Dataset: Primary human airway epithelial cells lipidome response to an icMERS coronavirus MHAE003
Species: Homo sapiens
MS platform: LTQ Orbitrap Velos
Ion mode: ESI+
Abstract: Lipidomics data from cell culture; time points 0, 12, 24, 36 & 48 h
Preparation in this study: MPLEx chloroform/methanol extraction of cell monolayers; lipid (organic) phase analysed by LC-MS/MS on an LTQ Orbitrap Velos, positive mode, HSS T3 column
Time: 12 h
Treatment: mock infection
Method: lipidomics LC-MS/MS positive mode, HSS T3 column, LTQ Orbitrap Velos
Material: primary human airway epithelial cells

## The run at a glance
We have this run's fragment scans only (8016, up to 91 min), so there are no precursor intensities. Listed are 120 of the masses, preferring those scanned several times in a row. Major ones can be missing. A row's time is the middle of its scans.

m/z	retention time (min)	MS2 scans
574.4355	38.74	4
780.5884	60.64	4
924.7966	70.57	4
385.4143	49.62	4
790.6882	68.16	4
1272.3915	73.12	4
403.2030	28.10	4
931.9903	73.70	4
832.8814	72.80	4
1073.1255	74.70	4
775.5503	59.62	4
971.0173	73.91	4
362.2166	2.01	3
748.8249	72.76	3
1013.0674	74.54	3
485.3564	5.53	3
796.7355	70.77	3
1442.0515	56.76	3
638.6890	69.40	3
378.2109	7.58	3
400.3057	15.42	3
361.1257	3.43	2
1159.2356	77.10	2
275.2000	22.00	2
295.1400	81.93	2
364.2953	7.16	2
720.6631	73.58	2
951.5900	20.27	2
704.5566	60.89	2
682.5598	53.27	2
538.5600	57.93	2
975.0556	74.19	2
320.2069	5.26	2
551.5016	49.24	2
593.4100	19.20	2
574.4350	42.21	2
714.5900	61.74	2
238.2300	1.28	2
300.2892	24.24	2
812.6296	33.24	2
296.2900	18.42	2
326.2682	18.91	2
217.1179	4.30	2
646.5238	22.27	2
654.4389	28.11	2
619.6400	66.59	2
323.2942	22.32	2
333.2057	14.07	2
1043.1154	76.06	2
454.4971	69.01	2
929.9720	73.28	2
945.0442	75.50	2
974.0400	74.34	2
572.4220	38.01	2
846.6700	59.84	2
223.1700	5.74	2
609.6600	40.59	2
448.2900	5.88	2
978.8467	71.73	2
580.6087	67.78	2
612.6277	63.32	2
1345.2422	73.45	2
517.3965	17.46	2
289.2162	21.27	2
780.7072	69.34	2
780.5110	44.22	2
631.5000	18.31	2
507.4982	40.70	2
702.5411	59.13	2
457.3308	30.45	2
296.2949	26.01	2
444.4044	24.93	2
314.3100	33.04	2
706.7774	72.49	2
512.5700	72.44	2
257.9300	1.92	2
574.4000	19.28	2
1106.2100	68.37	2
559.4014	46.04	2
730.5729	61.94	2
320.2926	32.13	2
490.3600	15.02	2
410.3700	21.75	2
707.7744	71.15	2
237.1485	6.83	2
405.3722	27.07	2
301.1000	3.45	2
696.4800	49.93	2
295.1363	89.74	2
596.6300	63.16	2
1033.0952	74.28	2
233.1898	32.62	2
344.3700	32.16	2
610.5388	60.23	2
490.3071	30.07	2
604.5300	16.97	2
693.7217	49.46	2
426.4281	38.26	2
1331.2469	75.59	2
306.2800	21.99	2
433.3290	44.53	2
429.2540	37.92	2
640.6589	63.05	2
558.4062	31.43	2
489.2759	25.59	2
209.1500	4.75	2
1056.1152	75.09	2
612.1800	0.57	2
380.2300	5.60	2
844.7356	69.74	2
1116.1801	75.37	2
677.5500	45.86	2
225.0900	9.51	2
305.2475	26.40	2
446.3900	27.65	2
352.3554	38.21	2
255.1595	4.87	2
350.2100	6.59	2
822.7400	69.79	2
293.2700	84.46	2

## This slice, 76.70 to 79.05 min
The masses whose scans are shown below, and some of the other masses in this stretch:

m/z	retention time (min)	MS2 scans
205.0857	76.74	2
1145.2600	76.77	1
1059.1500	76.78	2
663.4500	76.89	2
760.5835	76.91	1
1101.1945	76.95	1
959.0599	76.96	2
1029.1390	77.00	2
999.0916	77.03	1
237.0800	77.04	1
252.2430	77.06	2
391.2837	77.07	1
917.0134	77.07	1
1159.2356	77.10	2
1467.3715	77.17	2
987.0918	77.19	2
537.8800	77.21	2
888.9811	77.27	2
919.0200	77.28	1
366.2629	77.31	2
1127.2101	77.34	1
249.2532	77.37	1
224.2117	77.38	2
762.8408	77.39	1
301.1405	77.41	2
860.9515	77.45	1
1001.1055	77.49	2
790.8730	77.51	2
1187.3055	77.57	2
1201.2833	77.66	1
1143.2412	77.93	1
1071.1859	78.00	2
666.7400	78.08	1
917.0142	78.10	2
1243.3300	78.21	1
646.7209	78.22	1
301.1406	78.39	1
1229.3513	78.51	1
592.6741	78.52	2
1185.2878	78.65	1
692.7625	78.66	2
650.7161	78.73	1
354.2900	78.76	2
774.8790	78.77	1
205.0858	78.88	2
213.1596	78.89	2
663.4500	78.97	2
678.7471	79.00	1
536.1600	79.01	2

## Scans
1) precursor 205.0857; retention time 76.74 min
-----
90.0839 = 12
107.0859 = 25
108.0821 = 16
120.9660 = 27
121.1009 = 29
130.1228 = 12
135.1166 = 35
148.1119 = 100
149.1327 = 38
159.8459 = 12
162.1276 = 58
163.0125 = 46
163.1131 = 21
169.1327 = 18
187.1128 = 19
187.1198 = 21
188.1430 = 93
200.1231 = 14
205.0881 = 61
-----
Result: Low-mass fragments fit 107.0859 C8H11+. No formula scored well. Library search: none.

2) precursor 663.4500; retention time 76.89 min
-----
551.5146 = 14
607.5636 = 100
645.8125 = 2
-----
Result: Composition C42H64O4P+; not identified further. A better scan would help confirm this. Some main peaks are unassigned, so the spectrum may be mixed.

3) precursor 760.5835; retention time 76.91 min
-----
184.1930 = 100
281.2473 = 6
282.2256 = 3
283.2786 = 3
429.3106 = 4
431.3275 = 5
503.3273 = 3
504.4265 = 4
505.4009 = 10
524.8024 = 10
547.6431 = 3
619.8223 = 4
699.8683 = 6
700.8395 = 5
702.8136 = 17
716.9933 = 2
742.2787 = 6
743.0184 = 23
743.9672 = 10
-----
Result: Best ion formula, uncertain: C42H83NO8P+. A better scan would help confirm this. Some main peaks are unassigned, so the spectrum may be mixed.

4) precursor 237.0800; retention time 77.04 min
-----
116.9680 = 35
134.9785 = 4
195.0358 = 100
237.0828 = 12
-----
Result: Reads as inorganic or metal-containing ion.

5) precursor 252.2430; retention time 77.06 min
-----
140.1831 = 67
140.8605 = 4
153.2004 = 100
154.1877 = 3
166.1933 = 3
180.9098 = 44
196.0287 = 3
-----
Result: Composition C15H30N3+; not identified further. A better scan would help confirm this. Some main peaks are unassigned, so the spectrum may be mixed.

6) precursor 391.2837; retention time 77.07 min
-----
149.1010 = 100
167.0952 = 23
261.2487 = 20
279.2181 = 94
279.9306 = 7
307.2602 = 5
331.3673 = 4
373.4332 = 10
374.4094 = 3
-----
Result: Best ion formula, uncertain: C24H39O4+. A better scan would help confirm this. Some main peaks are unassigned, so the spectrum may be mixed.

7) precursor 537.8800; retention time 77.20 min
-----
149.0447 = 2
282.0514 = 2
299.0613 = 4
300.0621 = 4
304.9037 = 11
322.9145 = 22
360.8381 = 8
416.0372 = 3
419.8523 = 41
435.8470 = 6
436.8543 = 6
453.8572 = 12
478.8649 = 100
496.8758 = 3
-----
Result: Reads as inorganic or metal-containing ion.

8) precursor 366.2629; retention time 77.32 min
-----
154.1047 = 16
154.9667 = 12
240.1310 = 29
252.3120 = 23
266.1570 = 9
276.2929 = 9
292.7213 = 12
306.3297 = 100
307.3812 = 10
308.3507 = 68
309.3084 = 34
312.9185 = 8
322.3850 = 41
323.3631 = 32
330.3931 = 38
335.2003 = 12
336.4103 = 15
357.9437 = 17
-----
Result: Best ion formula, uncertain: C21H36NO4+. A better scan would help confirm this. Some main peaks are unassigned, so the spectrum may be mixed.

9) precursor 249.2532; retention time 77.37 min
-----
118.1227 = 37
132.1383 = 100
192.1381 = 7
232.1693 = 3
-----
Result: Low-mass fragments fit 132.1383 C7H18NO+, 118.1227 C6H16NO+. No formula scored well. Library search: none.

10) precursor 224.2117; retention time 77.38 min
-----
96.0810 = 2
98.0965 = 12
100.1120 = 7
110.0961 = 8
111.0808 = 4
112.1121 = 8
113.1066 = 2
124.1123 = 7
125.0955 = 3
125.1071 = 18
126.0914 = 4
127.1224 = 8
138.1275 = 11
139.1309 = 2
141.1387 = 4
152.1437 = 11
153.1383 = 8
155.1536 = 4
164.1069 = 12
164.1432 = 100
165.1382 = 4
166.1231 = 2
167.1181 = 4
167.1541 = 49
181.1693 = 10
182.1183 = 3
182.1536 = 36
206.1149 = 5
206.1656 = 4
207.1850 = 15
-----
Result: Likely formula C13H25N3 ([M+H]+, ion C13H26N3+).
Fragment ions:
98.0965 C6H12N+
100.1120 C6H14N+
110.0961 C7H12N+
112.1121 C7H14N+
124.1123 C8H14N+
125.1071 C7H13N2+ loss of C6H13N
127.1224 C7H15N2+ loss of C6H11N
138.1275 C9H16N+ loss of C4H10N2
141.1387 C8H17N2+ loss of C5H9N
152.1437 C10H18N+ loss of C3H8N2
153.1383 C9H17N2+ loss of C4H9N
164.1432 C11H18N+ loss of C2H8N2
167.1541 C10H19N2+ loss of C3H7N
181.1693 C11H21N2+ loss of C2H5N
207.1850 C13H23N2+ loss of NH3
Possible structures for C13H25N3 [M+H]+ (probability):
CC(C)C1N2CC3(C)CN1CC(C)(C2)C3N, p=0.11
none of these, p=0.89

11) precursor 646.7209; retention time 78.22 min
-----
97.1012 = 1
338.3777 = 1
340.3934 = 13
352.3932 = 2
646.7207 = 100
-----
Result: Best ion formula, uncertain: C45H92N+.
Fragment ions:
97.1012 C7H13+
338.3777 C23H48N+
340.3934 C23H50N+
352.3932 C24H50N+
646.7207 precursor
Possible structures for C45H91N [M+H]+ (probability):
CCCCCCCCC=CCCCCCCCCCCCCN(C)CCCCCCCCCCCCCCCCCCCCCC (in silico), p=0.11
none of these, p=0.89

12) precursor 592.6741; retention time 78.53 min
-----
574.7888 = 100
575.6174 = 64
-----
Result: Best ion formula, uncertain: C41H86N+.

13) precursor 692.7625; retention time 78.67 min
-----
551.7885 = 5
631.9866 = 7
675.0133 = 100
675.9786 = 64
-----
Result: Reads as inorganic or metal-containing ion. A better scan would help confirm this.

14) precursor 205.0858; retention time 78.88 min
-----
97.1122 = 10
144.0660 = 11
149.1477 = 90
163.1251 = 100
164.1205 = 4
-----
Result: Best ion formula, uncertain: C12H13O3+. A better scan would help confirm this. Some main peaks are unassigned, so the spectrum may be mixed.

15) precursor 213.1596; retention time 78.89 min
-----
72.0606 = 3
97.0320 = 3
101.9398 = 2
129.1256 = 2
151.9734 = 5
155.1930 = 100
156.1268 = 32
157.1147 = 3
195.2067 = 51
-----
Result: Best ion formula, uncertain: C11H21N2O2+. A better scan would help confirm this. Some main peaks are unassigned, so the spectrum may be mixed.

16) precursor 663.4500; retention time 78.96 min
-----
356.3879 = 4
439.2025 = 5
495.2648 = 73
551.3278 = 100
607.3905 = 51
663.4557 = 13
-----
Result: Likely Tris(2,4-di-tert-butylphenyl)phosphate, CC(C)(C)c1ccc(OP(=O)(Oc2ccc(C(C)(C)C)cc2C(C)(C)C)Oc2ccc(C(C)(C)C)cc2C(C)(C)C)c(C(C)(C)C)c1 (C42H63O4P, [M+H]+).
Fragment ions:
439.2025 C26H32O4P+
495.2648 C30H40O4P+
551.3278 C34H48O4P+
607.3905 C38H56O4P+ loss of C4H8
663.4557 precursor
Possible structures for C42H63O4P [M+H]+ (probability):
Tris(2,4-di-tert-butylphenyl)phosphate, CC(C)(C)c1ccc(OP(=O)(Oc2ccc(C(C)(C)C)cc2C(C)(C)C)Oc2ccc(C(C)(C)C)cc2C(C)(C)C)c(C(C)(C)C)c1, p=0.80
tris(3,5-ditert-butylphenyl) phosphate, CC(C)(C)c1cc(OP(=O)(Oc2cc(C(C)(C)C)cc(C(C)(C)C)c2)Oc2cc(C(C)(C)C)cc(C(C)(C)C)c2)cc(C(C)(C)C)c1, p=0.04
none of these, p=0.16

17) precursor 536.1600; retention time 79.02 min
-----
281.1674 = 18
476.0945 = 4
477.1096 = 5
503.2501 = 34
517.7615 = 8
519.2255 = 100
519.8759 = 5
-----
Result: Reads as siloxane background ion. A better scan would help confirm this.

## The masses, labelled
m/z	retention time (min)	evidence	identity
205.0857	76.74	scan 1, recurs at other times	not assigned (perhaps background, or a peak's tail)
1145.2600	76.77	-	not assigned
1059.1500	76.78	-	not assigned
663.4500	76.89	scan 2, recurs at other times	probably C42H64O4P+ (the spectrum may be mixed) (perhaps background, or a peak's tail)
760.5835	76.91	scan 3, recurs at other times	tentatively C42H83NO8P+ (the spectrum may be mixed) (perhaps background, or a peak's tail)
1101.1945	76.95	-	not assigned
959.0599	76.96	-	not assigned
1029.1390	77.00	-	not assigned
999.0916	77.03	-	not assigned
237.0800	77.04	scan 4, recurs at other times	probably an inorganic or metal-containing ion (perhaps background, or a peak's tail)
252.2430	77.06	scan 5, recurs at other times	probably C15H30N3+ (the spectrum may be mixed) (perhaps background, or a peak's tail)
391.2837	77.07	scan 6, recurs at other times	tentatively C24H39O4+ (the spectrum may be mixed) (perhaps background, or a peak's tail)
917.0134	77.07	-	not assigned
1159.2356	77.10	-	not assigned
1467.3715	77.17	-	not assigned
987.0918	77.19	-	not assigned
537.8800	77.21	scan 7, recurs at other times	probably an inorganic or metal-containing ion (perhaps background, or a peak's tail)
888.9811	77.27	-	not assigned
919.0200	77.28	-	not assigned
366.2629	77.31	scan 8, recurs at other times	tentatively C21H36NO4+ (the spectrum may be mixed) (perhaps background, or a peak's tail)
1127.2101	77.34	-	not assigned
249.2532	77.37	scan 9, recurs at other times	not assigned (perhaps background, or a peak's tail)
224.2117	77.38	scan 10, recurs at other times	probably C13H25N3 [M+H]+ (perhaps background, or a peak's tail)
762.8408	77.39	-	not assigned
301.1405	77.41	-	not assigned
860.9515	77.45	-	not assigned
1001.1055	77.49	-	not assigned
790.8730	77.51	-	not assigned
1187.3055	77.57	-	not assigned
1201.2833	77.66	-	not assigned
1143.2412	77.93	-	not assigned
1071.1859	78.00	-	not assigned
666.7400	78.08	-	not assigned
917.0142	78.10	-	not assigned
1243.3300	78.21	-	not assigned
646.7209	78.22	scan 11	tentatively C45H92N+
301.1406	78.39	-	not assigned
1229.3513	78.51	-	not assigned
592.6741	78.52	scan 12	tentatively C41H86N+
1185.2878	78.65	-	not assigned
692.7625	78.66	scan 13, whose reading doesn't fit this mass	not assigned
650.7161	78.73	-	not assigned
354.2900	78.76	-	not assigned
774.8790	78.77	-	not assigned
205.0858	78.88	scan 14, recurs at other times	tentatively C12H13O3+ (the spectrum may be mixed) (perhaps background, or a peak's tail)
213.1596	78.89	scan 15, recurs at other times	tentatively C11H21N2O2+ (the spectrum may be mixed) (perhaps background, or a peak's tail)
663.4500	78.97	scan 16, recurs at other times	likely Tris(2,4-di-tert-butylphenyl)phosphate, C42H63O4P [M+H]+, usually a lab contaminant (perhaps background, or a peak's tail)
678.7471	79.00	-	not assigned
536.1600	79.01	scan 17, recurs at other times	probably a siloxane background ion (perhaps background, or a peak's tail)